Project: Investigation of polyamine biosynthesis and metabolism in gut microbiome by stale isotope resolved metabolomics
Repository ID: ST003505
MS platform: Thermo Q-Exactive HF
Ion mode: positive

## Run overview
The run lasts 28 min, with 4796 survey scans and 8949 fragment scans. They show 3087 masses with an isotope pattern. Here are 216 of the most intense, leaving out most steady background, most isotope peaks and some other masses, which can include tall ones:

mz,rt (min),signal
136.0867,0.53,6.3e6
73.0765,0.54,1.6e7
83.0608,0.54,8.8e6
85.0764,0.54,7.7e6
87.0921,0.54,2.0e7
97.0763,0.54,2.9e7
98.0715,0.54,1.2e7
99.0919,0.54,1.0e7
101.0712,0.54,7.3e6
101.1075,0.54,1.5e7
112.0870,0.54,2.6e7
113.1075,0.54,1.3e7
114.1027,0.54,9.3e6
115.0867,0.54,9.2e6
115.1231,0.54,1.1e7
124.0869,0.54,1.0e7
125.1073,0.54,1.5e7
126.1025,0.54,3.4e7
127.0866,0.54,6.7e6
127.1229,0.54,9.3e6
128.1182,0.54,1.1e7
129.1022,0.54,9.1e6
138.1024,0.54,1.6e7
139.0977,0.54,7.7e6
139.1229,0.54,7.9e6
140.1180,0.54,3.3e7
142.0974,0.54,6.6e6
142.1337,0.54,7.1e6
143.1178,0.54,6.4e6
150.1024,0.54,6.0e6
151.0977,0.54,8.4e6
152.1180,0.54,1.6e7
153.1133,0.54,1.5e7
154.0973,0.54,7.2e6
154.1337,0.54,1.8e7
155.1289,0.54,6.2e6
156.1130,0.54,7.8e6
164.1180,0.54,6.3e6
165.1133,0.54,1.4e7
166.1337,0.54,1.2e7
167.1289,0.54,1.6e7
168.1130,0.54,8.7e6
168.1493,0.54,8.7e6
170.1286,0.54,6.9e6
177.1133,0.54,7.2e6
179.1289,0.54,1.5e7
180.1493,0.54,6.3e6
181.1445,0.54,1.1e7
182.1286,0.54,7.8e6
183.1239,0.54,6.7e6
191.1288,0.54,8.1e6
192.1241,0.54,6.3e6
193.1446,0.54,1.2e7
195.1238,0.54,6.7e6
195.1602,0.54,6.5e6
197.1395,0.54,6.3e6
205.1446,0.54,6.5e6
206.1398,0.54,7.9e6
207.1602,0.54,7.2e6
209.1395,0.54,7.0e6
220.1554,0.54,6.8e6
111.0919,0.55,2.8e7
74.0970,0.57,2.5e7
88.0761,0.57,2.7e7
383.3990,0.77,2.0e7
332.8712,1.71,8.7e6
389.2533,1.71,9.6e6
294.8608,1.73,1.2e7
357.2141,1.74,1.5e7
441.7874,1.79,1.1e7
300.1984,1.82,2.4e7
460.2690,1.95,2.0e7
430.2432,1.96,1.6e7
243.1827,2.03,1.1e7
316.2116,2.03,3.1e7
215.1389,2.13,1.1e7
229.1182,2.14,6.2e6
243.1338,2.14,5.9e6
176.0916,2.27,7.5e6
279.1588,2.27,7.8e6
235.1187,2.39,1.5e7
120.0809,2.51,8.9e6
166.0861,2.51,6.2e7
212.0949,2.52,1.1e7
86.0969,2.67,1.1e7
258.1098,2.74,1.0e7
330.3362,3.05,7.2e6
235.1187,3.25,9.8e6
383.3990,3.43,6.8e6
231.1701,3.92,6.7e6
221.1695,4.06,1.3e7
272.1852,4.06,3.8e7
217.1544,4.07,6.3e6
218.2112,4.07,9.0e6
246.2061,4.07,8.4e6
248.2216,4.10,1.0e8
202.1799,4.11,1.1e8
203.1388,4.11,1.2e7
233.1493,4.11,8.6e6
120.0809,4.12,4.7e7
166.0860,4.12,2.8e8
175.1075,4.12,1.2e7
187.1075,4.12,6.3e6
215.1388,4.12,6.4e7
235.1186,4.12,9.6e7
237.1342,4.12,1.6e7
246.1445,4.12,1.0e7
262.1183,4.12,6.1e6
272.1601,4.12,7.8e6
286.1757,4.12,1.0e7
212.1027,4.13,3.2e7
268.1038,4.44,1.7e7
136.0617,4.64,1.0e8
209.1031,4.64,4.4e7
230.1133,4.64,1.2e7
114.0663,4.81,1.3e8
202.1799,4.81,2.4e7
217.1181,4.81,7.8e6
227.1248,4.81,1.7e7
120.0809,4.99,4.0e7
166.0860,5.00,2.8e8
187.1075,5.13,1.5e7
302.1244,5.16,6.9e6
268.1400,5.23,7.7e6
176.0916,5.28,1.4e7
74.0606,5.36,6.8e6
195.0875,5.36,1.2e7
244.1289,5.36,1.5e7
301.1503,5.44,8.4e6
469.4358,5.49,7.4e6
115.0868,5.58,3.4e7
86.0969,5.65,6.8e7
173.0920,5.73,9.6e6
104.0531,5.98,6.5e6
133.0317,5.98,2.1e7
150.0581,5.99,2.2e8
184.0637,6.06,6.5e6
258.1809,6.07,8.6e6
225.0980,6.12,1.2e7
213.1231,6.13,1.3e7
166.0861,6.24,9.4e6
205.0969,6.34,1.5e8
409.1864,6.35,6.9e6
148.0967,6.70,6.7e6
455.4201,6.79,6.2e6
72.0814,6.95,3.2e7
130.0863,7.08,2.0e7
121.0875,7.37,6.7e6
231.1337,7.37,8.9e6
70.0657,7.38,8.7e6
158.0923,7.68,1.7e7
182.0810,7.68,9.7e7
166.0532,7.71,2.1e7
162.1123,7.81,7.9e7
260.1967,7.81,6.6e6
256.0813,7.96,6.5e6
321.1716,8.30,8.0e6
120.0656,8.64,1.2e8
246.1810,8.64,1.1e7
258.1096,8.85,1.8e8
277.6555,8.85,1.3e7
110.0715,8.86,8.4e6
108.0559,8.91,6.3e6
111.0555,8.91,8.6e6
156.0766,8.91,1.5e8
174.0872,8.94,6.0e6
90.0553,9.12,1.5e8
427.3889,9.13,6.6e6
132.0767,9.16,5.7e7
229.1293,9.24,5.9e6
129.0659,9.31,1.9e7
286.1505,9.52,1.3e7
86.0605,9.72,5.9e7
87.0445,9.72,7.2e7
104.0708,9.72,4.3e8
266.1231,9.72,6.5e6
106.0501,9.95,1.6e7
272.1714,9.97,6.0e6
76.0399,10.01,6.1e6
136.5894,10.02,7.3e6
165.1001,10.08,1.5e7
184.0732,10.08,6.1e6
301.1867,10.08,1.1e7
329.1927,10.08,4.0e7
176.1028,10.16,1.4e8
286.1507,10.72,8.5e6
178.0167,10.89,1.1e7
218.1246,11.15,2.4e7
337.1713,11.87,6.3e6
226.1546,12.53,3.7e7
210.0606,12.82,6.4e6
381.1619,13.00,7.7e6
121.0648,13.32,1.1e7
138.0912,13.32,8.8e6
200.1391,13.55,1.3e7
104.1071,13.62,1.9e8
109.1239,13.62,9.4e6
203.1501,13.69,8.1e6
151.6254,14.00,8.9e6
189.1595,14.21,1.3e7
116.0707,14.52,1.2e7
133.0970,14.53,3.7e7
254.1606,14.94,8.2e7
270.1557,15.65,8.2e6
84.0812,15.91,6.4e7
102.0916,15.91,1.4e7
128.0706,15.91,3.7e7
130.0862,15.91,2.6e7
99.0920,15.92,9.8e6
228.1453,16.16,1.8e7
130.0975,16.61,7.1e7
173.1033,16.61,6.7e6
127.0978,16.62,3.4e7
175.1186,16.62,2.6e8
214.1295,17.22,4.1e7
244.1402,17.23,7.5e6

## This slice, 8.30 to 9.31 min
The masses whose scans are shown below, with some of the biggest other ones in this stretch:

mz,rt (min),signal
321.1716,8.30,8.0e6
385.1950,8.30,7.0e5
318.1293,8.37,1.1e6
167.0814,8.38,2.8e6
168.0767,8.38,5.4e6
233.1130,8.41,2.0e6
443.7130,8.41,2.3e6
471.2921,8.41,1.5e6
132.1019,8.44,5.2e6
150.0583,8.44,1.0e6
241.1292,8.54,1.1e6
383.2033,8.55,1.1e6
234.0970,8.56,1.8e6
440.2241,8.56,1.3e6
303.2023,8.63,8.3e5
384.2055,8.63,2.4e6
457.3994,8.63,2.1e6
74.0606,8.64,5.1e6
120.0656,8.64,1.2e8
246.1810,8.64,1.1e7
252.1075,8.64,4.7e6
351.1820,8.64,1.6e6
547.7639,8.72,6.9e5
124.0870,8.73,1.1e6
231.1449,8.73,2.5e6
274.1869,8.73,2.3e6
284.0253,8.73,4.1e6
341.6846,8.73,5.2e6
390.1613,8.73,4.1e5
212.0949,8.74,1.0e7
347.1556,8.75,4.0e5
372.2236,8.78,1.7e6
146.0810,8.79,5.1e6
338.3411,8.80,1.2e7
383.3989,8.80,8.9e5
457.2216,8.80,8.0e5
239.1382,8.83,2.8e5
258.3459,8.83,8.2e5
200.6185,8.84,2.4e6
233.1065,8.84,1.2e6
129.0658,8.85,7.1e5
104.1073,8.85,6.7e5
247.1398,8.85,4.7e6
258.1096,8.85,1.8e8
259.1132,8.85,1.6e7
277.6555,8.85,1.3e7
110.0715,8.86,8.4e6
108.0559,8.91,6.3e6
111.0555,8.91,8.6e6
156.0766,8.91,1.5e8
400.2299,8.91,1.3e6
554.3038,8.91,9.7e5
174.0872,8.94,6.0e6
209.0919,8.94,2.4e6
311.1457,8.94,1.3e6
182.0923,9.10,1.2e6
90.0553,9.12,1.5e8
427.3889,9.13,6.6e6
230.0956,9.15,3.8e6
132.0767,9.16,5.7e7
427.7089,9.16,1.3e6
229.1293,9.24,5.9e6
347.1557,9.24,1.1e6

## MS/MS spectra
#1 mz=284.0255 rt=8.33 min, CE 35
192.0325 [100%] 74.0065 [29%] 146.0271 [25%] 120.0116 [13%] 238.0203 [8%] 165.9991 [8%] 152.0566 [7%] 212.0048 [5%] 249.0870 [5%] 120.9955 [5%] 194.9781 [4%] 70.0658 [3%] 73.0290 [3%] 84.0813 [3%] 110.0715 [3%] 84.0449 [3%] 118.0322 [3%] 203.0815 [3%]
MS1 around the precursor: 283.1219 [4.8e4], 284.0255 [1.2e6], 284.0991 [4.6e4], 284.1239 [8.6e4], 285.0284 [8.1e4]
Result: C8H14NO6S2+; most likely C8H13NO6S2 as [M+H]+. No structure assigned. Estimated probability 0.99. Class: Carboxylic acids and derivatives.
Ranked candidates for C8H13NO6S2 [M+H]+:
  CC(O)C(=O)NC(CSSCC(=O)O)C(=O)O (in silico) 0.12
  other 0.88
Assigned peaks:
  238.0203 = C7H12NO4S2+
  212.0048 = C5H10NO4S2+
  194.9781 = C5H7O4S2+
  192.0325 = C6H10NO4S+
  165.9991 = C4H8NO2S2+
  146.0271 = C5H8NO2S+
  120.9955 = C3H5O3S+
  120.0116 = C3H6NO2S+
  74.0065 = C2H4NS+

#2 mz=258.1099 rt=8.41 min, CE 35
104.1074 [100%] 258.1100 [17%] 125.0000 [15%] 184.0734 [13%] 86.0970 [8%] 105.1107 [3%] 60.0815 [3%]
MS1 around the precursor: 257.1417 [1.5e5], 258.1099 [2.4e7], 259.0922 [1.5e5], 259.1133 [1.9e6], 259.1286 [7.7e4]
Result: [M]+ of Glycero-3-phosphocholine (C8H21NO6P); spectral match. C[N+](C)(C)CCOP(=O)(O)OCC(O)CO. Class: Lipids and lipid-like molecules > Glycerophospholipids.
Assigned peaks:
  258.1100 = C8H21NO6P+ precursor
  184.0734 = C5H15NO4P+
  125.0000 = C2H6O4P+
  104.1074 = C5H14NO+
  86.0970 = C5H12N+
  60.0815 = C3H10N+

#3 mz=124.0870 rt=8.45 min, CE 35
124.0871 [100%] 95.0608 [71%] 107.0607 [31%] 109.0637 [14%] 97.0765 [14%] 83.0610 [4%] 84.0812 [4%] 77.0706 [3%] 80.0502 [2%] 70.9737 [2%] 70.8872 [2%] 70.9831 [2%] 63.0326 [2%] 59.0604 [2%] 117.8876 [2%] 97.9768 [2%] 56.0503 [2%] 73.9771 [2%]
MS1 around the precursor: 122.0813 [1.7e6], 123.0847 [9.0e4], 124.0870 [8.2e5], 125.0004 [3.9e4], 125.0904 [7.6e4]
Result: The ion is C6H10N3+. May be an in-source fragment. Estimated probability 0.99.
Assigned peaks:
  124.0871 = C6H10N3+ precursor
  109.0637 = C5H7N3+•
  107.0607 = C6H7N2+
  97.0765 = C5H9N2+
  95.0608 = C5H7N2+
  84.0812 = C5H10N+
  83.0610 = C4H7N2+

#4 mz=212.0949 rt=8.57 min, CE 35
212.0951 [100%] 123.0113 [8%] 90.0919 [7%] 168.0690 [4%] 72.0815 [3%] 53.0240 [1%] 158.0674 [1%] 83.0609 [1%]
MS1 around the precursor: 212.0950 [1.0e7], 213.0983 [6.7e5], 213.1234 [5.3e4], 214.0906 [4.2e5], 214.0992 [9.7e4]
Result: The ion is C7H18NO4S+. Estimated probability 1.00. Class: Organic sulfonic acids and derivatives.
Assigned peaks:
  212.0951 = C7H18NO4S+ precursor
  168.0690 = C5H14NO3S+
  123.0113 = C3H7O3S+
  90.0919 = C4H12NO+
  72.0815 = C4H10N+

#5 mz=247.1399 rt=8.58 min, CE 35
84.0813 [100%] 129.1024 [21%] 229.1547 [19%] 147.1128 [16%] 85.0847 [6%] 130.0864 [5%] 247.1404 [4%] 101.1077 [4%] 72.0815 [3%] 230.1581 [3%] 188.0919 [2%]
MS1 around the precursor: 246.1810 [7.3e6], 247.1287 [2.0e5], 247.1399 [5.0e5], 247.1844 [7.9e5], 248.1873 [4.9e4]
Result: Tentative composition C9H19N4O4+. Estimated probability 0.51. Class: Carboxylic acids and derivatives. The spectrum may be mixed.
Assigned peaks:
  247.1404 = C9H19N4O4+ precursor
  147.1128 = C6H15N2O2+
  130.0864 = C6H12NO2+
  129.1024 = C6H13N2O+
  84.0813 = C5H10N+

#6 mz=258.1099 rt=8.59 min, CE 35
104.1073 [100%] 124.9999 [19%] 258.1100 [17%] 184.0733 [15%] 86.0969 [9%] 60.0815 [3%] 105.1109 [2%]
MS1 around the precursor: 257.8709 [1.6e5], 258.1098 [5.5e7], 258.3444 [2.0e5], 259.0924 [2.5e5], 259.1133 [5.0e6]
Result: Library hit: Glycero-3-phosphocholine; C8H20NO6P; [M+H]+; C[N+](C)(C)CCOP(=O)([O-])OCC(O)CO. (Lipids and lipid-like molecules / Glycerophospholipids).
Assigned peaks:
  258.1100 = C8H21NO6P+ precursor
  184.0733 = C5H15NO4P+
  124.9999 = C2H6O4P+
  104.1073 = C5H14NO+
  86.0969 = C5H12N+
  60.0815 = C3H10N+

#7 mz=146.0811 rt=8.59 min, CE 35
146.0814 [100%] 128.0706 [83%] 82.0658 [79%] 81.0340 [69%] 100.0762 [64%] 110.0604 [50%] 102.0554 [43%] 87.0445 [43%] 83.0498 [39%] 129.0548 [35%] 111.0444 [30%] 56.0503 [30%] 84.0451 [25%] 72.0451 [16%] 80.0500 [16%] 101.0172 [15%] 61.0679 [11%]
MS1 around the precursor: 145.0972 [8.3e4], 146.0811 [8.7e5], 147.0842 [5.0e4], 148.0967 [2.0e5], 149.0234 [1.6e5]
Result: The ion is C6H12NO3+. Estimated probability 1.00.
Assigned peaks:
  146.0814 = C6H12NO3+ precursor
  129.0548 = C6H9O3+
  128.0706 = C6H10NO2+
  111.0444 = C6H7O2+
  110.0604 = C6H8NO+
  102.0554 = C4H8NO2+
  100.0762 = C5H10NO+
  87.0445 = C4H7O2+
  84.0451 = C4H6NO+
  83.0498 = C5H7O+
  82.0658 = C5H8N+
  81.0340 = C5H5O+
  80.0500 = C5H6N+
  72.0451 = C3H6NO+
  56.0503 = C3H6N+

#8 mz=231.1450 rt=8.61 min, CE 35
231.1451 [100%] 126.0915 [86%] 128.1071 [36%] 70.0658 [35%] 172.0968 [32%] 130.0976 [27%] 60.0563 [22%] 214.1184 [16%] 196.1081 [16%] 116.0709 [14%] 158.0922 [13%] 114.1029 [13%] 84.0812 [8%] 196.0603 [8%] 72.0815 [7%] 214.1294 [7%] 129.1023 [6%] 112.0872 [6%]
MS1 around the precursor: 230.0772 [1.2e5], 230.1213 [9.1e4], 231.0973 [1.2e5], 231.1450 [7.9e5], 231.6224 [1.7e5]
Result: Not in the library, but it fragments like Octopine (CC(NC(CCCN=C(N)N)C(=O)O)C(=O)O) offset by -15.9949 = -O. Ion C9H19N4O3+, neutral C9H18N4O3. The scaffold is a hypothesis.
Assigned peaks:
  231.1451 = C9H19N4O3+ precursor
  214.1184 = C9H16N3O3+
  172.0968 = C8H14NO3+
  158.0922 = C6H12N3O2+
  130.0976 = C5H12N3O+
  128.1071 = C7H14NO+
  126.0915 = C7H12NO+
  116.0709 = C5H10NO2+
  114.1029 = C5H12N3+
  112.0872 = C5H10N3+
  72.0815 = C4H10N+
  70.0658 = C4H8N+

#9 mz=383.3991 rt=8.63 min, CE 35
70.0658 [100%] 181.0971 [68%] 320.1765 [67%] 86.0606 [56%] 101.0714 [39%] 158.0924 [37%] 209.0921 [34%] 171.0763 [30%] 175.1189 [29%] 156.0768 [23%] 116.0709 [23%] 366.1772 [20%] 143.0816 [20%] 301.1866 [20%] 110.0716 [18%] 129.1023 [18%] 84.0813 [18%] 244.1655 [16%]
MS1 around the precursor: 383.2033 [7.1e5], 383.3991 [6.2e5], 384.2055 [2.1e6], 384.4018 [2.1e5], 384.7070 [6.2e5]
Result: Tentative composition C24H51N2O+. Another ion of the same compound would help confirm this. The spectrum may be mixed.

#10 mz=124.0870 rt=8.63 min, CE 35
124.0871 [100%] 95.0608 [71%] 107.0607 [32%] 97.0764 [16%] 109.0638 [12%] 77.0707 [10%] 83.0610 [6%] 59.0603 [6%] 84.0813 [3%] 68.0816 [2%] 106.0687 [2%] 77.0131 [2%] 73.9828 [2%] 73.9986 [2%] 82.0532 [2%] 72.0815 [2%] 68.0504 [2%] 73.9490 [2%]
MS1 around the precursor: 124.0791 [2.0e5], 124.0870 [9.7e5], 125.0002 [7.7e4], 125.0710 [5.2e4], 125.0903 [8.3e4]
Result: The ion is C6H10N3+. May be an in-source fragment. Estimated probability 0.99.
Assigned peaks:
  124.0871 = C6H10N3+ precursor
  109.0638 = C5H7N3+•
  107.0607 = C6H7N2+
  97.0764 = C5H9N2+
  95.0608 = C5H7N2+
  83.0610 = C4H7N2+
  59.0603 = C2H7N2+

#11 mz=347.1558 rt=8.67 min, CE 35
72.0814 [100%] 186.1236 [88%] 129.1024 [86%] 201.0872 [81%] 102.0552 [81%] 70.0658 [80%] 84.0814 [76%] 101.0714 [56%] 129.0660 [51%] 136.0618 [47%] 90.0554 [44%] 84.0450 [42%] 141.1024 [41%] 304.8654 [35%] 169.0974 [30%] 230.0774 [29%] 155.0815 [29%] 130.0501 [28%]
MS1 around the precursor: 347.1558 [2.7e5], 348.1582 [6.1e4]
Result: C13H23N4O7+; most likely C13H22N4O7 as [M+H]+. No structure assigned. Estimated probability 0.96.
Assigned peaks:
  230.0774 = C8H12N3O5+
  201.0872 = C8H13N2O4+
  186.1236 = C8H16N3O2+
  169.0974 = C8H13N2O2+
  155.0815 = C7H11N2O2+
  141.1024 = C7H13N2O+
  130.0501 = C5H8NO3+
  129.1024 = C6H13N2O+
  129.0660 = C5H9N2O2+
  102.0552 = C4H8NO2+
  101.0714 = C4H9N2O+
  90.0554 = C3H8NO2+
  84.0814 = C5H10N+
  84.0450 = C4H6NO+
  72.0814 = C4H10N+
  70.0658 = C4H8N+

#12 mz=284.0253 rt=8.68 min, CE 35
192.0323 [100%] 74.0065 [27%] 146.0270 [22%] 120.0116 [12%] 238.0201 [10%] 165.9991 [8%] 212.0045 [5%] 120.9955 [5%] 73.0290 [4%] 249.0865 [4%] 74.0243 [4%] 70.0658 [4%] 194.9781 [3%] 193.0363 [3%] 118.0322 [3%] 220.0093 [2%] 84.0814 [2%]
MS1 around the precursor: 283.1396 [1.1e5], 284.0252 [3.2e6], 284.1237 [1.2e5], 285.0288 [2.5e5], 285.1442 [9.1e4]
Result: C8H14NO6S2+; most likely C8H13NO6S2 as [M+H]+. No structure assigned. Estimated probability 0.99. Class: Carboxylic acids and derivatives.
Ranked candidates for C8H13NO6S2 [M+H]+:
  CC(O)C(=O)NC(CSSCC(=O)O)C(=O)O (in silico) 0.12
  other 0.88
Assigned peaks:
  238.0201 = C7H12NO4S2+
  212.0045 = C5H10NO4S2+
  192.0323 = C6H10NO4S+
  165.9991 = C4H8NO2S2+
  146.0270 = C5H8NO2S+
  120.9955 = C3H5O3S+
  120.0116 = C3H6NO2S+
  74.0065 = C2H4NS+
  73.0290 = C3H5O2+

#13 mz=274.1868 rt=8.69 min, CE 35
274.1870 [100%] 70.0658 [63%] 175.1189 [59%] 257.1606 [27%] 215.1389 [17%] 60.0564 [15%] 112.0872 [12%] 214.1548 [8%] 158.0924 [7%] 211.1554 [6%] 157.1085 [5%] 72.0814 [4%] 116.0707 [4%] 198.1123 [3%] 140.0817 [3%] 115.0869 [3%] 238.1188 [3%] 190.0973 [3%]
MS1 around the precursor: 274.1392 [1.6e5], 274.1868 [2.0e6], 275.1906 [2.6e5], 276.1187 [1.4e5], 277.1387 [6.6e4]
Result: C11H24N5O3+; most likely C11H23N5O3 as [M+H]+. No structure assigned. Estimated probability 0.98. Class: Carboxylic acids and derivatives.
Ranked candidates for C11H23N5O3 [M+H]+:
  Arg-Val, CC(C)C(NC(=O)C(N)CCCNC(=N)N)C(=O)O 0.20
  other 0.80
Assigned peaks:
  274.1870 = C11H24N5O3+ precursor
  257.1606 = C11H21N4O3+
  215.1389 = C10H19N2O3+
  214.1548 = C10H20N3O2+
  211.1554 = C10H19N4O+
  175.1189 = C6H15N4O2+
  158.0924 = C6H12N3O2+
  157.1085 = C6H13N4O+
  140.0817 = C6H10N3O+
  116.0707 = C5H10NO2+
  115.0869 = C5H11N2O+
  112.0872 = C5H10N3+
  72.0814 = C4H10N+
  70.0658 = C4H8N+

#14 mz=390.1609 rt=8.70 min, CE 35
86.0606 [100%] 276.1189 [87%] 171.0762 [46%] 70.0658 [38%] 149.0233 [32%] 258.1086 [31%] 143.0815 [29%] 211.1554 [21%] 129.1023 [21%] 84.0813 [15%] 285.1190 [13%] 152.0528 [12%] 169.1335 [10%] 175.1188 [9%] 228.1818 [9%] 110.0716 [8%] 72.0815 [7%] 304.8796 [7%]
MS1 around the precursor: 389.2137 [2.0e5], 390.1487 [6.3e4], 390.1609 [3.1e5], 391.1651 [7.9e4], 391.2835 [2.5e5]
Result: Fragments with one fitting formula: 171.0762 C7H11N2O3+, 143.0815 C6H11N2O2+, 129.1023 C6H13N2O+, 110.0716 C5H8N3+, 86.0606 C4H8NO+, 84.0813 C5H10N+, 72.0815 C4H10N+, 70.0658 C4H8N+. Often a marker: 84.0813 (lysine or pipecolate immonium), 70.0658 (proline immonium); isomers are possible. Formula candidates: C14H24N5O8+ 0.36.

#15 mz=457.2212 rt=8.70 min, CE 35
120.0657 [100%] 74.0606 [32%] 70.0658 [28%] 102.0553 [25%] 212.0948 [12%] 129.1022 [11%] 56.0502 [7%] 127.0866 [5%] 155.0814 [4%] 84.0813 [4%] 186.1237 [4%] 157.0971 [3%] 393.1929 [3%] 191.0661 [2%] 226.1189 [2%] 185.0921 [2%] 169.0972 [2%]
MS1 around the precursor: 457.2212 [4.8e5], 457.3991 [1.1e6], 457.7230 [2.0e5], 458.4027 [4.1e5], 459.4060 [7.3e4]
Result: Fragments with one fitting formula: 129.1022 C6H13N2O+, 127.0866 C6H11N2O+, 120.0657 C4H10NO3+, 102.0553 C4H8NO2+, 74.0606 C3H8NO+, 70.0658 C4H8N+, 56.0502 C3H6N+. Often a marker: 70.0658 (proline immonium); isomers are possible. The spectrum may be mixed.

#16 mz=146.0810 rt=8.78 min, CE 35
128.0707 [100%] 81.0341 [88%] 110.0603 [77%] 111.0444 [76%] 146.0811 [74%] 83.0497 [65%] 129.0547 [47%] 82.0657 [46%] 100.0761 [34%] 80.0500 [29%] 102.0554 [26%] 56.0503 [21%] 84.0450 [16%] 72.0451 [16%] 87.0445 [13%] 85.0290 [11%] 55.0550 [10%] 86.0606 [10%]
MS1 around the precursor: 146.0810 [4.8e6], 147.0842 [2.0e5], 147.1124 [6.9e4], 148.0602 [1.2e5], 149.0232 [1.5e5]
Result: The ion is C6H12NO3+. Estimated probability 1.00.
Assigned peaks:
  146.0811 = C6H12NO3+ precursor
  129.0547 = C6H9O3+
  128.0707 = C6H10NO2+
  111.0444 = C6H7O2+
  110.0603 = C6H8NO+
  102.0554 = C4H8NO2+
  100.0761 = C5H10NO+
  87.0445 = C4H7O2+
  86.0606 = C4H8NO+
  85.0290 = C4H5O2+
  84.0450 = C4H6NO+
  83.0497 = C5H7O+
  82.0657 = C5H8N+
  81.0341 = C5H5O+
  80.0500 = C5H6N+
  72.0451 = C3H6NO+
  56.0503 = C3H6N+
  55.0550 = C4H7+

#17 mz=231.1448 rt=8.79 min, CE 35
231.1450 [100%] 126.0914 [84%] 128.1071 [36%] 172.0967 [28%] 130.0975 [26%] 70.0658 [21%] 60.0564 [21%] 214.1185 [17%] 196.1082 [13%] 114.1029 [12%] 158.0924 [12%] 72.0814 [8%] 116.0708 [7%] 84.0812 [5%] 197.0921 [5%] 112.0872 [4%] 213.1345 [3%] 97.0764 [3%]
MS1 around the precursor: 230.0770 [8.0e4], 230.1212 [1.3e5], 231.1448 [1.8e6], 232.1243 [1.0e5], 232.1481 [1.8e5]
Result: Level 3: related to the [M+H]+ ion of Octopine, CC(NC(CCCN=C(N)N)C(=O)O)C(=O)O, with -O (-15.9949 Da). Likely C9H18N4O3, observed as [M+H]+. Probably one oxygen fewer (a deoxy form); the site is not known. Treat the relationship as a lead only.
Assigned peaks:
  231.1450 = C9H19N4O3+ precursor
  214.1185 = C9H16N3O3+
  213.1345 = C9H17N4O2+
  172.0967 = C8H14NO3+
  158.0924 = C6H12N3O2+
  130.0975 = C5H12N3O+
  128.1071 = C7H14NO+
  126.0914 = C7H12NO+
  116.0708 = C5H10NO2+
  114.1029 = C5H12N3+
  112.0872 = C5H10N3+
  97.0764 = C5H9N2+
  72.0814 = C4H10N+
  70.0658 = C4H8N+

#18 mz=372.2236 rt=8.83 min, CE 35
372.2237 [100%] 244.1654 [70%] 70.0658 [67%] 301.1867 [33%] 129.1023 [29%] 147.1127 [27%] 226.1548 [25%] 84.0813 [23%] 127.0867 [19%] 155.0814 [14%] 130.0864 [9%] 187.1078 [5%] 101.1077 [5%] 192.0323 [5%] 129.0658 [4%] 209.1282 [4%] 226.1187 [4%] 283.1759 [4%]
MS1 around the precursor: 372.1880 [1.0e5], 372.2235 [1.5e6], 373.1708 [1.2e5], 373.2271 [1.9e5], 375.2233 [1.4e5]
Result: Level 3: related to the [M+H]+ ion of alanylprolyllysine, CC(N)C(=O)N1CCCC1C(=O)NC(CCCCN)C(=O)O, with +C2H3NO (+57.0215 Da). Ion C16H30N5O5+, neutral C16H29N5O5. The link is tentative.
Assigned peaks:
  372.2237 = C16H30N5O5+ precursor
  301.1867 = C13H25N4O4+
  244.1654 = C11H22N3O3+
  226.1548 = C11H20N3O2+
  226.1187 = C10H16N3O3+
  209.1282 = C11H17N2O2+
  187.1078 = C8H15N2O3+
  155.0814 = C7H11N2O2+
  147.1127 = C6H15N2O2+
  130.0864 = C6H12NO2+
  129.1023 = C6H13N2O+
  127.0867 = C6H11N2O+
  101.1077 = C5H13N2+
  84.0813 = C5H10N+
  70.0658 = C4H8N+

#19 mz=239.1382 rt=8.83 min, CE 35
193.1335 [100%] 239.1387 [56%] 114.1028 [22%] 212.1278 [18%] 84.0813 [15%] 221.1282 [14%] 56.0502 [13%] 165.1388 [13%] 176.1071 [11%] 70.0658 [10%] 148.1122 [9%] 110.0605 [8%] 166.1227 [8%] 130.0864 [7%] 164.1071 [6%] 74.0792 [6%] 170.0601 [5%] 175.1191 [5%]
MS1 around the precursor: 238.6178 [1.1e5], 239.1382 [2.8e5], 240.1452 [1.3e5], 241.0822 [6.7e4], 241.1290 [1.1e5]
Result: The ion is C12H19N2O3+. Estimated probability 0.99. Class: Carboxylic acids and derivatives.
Assigned peaks:
  239.1387 = C12H19N2O3+ precursor
  221.1282 = C12H17N2O2+
  212.1278 = C11H18NO3+
  193.1335 = C11H17N2O+
  176.1071 = C11H14NO+
  166.1227 = C10H16NO+
  165.1388 = C10H17N2+
  164.1071 = C10H14NO+
  148.1122 = C10H14N+
  130.0864 = C6H12NO2+
  110.0605 = C6H8NO+
  84.0813 = C5H10N+
  70.0658 = C4H8N+
  56.0502 = C3H6N+

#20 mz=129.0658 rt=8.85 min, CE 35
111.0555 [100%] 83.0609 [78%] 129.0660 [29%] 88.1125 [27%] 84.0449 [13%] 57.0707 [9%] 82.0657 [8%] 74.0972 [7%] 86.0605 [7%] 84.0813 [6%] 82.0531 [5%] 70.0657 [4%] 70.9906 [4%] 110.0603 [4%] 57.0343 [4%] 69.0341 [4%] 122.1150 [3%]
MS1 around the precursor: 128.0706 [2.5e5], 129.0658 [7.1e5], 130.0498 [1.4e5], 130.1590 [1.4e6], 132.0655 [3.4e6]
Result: The ion is C5H9N2O2+. Estimated probability 1.00. Class: Carboxylic acids and derivatives.
Assigned peaks:
  129.0660 = C5H9N2O2+ precursor
  111.0555 = C5H7N2O+
  86.0605 = C4H8NO+
  84.0449 = C4H6NO+
  83.0609 = C4H7N2+
  70.0657 = C4H8N+
  57.0707 = C4H9+

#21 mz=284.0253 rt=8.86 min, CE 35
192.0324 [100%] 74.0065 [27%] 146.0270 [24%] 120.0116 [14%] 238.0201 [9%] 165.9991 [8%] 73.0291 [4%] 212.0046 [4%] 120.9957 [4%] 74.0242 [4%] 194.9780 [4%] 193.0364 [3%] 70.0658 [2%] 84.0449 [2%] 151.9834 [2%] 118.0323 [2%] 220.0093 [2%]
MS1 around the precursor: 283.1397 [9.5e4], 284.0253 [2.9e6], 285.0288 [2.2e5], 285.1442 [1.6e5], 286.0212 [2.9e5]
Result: Level 3: related to the [M+H]+ ion of a known compound, CC(NC(CSSCC(N)C(=O)O)C(=O)O)C(=O)O, with -CH3N (-29.0265 Da). Ion C8H14NO6S2+, neutral C8H13NO6S2. The formula is firmer than the structure.
Assigned peaks:
  238.0201 = C7H12NO4S2+
  194.9780 = C5H7O4S2+
  192.0324 = C6H10NO4S+
  151.9834 = C3H6NO2S2+
  146.0270 = C5H8NO2S+
  120.0116 = C3H6NO2S+
  74.0242 = C2H4NO2+
  74.0065 = C2H4NS+

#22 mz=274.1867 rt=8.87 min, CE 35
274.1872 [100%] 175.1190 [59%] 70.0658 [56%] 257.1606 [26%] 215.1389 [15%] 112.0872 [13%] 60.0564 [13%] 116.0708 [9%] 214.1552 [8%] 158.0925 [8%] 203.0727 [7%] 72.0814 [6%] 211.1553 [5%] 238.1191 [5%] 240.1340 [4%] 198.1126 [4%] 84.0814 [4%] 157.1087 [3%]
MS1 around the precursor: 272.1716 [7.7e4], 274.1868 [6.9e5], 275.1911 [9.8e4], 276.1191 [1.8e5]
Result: C11H24N5O3+; most likely C11H23N5O3 as [M+H]+. No structure assigned. Estimated probability 0.96. Class: Carboxylic acids and derivatives.
Ranked candidates for C11H23N5O3 [M+H]+:
  Arg-Val, CC(C)C(NC(=O)C(N)CCCNC(=N)N)C(=O)O 0.20
  other 0.80
Assigned peaks:
  274.1872 = C11H24N5O3+ precursor
  257.1606 = C11H21N4O3+
  215.1389 = C10H19N2O3+
  214.1552 = C10H20N3O2+
  211.1553 = C10H19N4O+
  175.1190 = C6H15N4O2+
  158.0925 = C6H12N3O2+
  157.1087 = C6H13N4O+
  116.0708 = C5H10NO2+
  112.0872 = C5H10N3+
  84.0814 = C5H10N+
  72.0814 = C4H10N+
  70.0658 = C4H8N+

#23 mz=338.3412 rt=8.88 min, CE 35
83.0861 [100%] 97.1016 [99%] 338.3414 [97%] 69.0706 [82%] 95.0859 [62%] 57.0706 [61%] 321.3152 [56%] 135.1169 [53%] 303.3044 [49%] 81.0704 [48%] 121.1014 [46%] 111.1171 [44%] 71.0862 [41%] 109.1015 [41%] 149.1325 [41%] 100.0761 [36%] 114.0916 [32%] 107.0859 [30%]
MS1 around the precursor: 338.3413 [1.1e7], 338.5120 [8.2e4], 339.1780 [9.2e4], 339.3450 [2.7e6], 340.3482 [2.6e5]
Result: The ion is C22H44NO+. Estimated probability 1.00. Class: Fatty Acyls.
Assigned peaks:
  338.3414 = C22H44NO+ precursor
  321.3152 = C22H41O+
  303.3044 = C22H39+
  149.1325 = C11H17+
  135.1169 = C10H15+
  121.1014 = C9H13+
  114.0916 = C6H12NO+
  111.1171 = C8H15+
  109.1015 = C8H13+
  107.0859 = C8H11+
  100.0761 = C5H10NO+
  97.1016 = C7H13+
  95.0859 = C7H11+
  83.0861 = C6H11+
  81.0704 = C6H9+
  71.0862 = C5H11+
  69.0706 = C5H9+
  57.0706 = C4H9+

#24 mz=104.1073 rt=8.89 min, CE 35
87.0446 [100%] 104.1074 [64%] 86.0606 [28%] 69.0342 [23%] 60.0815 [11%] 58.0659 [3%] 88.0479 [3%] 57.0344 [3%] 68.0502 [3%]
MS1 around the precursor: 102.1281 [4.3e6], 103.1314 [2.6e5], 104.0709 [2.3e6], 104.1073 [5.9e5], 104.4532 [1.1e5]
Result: This mass peaks at the same time as that of scan 2, which has this ion among its fragments, so it may be a piece broken off in the ion source. From this scan alone: The ion is C5H14NO+. Much of the strong signal is not assigned to this ion. The spectrum may be mixed.

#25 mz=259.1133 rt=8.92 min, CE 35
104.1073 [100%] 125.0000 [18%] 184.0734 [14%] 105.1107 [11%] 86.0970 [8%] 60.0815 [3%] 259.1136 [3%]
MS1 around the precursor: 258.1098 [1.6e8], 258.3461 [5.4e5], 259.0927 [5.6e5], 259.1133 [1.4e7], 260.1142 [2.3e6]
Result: The ion is C8H21NO6P+. Estimated probability 0.98. Class: Glycerophospholipids. The selected precursor is its M+1 isotope peak.

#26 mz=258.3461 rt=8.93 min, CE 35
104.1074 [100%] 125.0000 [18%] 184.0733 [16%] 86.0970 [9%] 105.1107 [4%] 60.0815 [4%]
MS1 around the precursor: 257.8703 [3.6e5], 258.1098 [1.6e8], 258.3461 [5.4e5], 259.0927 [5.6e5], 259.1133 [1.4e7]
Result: Unknown. The spectrum may be mixed.

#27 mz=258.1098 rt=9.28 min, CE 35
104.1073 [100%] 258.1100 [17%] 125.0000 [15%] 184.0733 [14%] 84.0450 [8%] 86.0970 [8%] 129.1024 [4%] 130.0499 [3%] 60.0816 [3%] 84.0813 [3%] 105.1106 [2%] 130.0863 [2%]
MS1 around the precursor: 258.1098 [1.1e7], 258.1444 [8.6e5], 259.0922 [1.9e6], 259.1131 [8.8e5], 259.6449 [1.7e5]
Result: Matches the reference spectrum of Glycero-3-phosphocholine. Formula C8H21NO6P, ion [M]+, structure C[N+](C)(C)CCOP(=O)(O)OCC(O)CO. Belongs to Lipids and lipid-like molecules > Glycerophospholipids.
Assigned peaks:
  258.1100 = C8H21NO6P+ precursor
  184.0733 = C5H15NO4P+
  125.0000 = C2H6O4P+
  104.1073 = C5H14NO+
  86.0970 = C5H12N+
  60.0816 = C3H10N+

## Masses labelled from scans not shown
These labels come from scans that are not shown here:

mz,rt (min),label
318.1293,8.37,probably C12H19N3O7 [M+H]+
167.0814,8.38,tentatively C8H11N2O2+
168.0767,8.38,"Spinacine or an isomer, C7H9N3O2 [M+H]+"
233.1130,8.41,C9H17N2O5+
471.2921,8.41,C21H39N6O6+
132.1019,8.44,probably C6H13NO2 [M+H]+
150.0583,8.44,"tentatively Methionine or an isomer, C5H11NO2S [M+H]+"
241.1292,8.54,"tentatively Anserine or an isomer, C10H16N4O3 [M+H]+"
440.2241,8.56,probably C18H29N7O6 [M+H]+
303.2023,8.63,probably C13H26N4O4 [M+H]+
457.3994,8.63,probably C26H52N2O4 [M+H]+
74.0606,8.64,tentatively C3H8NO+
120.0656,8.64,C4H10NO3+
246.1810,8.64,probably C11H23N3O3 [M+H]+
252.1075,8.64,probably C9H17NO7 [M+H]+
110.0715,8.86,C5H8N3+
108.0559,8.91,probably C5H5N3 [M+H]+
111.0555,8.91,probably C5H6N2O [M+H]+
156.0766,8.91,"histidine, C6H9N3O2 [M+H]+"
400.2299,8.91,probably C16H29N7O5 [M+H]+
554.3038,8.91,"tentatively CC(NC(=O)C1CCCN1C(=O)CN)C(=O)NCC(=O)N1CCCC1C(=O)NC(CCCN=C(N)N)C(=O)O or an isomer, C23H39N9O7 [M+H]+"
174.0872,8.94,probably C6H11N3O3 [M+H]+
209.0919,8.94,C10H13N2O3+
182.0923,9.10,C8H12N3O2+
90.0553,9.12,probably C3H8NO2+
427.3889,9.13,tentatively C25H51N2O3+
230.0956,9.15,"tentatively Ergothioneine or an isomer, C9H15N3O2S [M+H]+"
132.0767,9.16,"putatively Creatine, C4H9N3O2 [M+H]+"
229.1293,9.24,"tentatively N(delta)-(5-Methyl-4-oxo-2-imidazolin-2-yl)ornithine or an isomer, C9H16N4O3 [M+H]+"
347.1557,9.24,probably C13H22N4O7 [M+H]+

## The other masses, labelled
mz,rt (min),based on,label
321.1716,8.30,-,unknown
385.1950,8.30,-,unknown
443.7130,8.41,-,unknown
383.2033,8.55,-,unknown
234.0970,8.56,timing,probably [M+H-H2O]+ of the molecule that gives 252.1075 (C9H17NO7)
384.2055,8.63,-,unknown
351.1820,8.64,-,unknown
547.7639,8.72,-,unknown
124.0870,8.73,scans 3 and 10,C6H10N3+
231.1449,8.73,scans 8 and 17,probably C9H18N4O3 [M+H]+
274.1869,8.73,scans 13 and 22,probably C11H23N5O3 [M+H]+
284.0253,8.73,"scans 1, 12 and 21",probably C8H13NO6S2 [M+H]+
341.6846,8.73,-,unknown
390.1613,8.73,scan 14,unknown
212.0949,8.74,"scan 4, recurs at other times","C7H18NO4S+ (perhaps background, or a peak's tail)"
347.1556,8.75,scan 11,probably C13H22N4O7 [M+H]+
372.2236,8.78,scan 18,probably C16H29N5O5 [M+H]+
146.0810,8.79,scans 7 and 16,C6H12NO3+
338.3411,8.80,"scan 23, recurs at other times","C22H44NO+ (perhaps background, or a peak's tail)"
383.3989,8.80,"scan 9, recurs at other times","tentatively C24H51N2O+ (the spectrum may be mixed) (perhaps background, or a peak's tail)"
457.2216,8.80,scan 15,unknown
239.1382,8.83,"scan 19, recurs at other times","C12H19N2O3+ (perhaps background, or a peak's tail)"
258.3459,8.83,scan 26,unknown
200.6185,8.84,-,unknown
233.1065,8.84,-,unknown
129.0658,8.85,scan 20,C5H9N2O2+
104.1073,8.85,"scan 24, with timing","C5H14NO+, probably an in-source fragment of the molecule that gives 258.1096 (putatively Glycero-3-phosphocholine)"
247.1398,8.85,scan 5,tentatively C9H19N4O4+ (the spectrum may be mixed)
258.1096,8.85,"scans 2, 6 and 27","putatively Glycero-3-phosphocholine, C8H21NO6P [M]+"
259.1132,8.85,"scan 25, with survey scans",probably an isotope peak of 258.1096
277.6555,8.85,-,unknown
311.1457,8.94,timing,probably [2M+H]+ of the molecule that gives 156.0766 (histidine)
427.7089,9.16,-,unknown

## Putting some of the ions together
- At 8.64 min, 2 masses probably come from one molecule, C9H17NO7: 252.1075 [M+H]+ and 234.0970 [M+H-H2O]+.
- At 8.85 min, 2 masses probably come from one molecule, putatively Glycero-3-phosphocholine (C8H21NO6P): 258.1096 [M]+ and 104.1073 fragment.
- At 8.91 min, 2 masses probably come from one molecule, histidine (C6H9N3O2): 156.0766 [M+H]+ and 311.1457 [2M+H]+.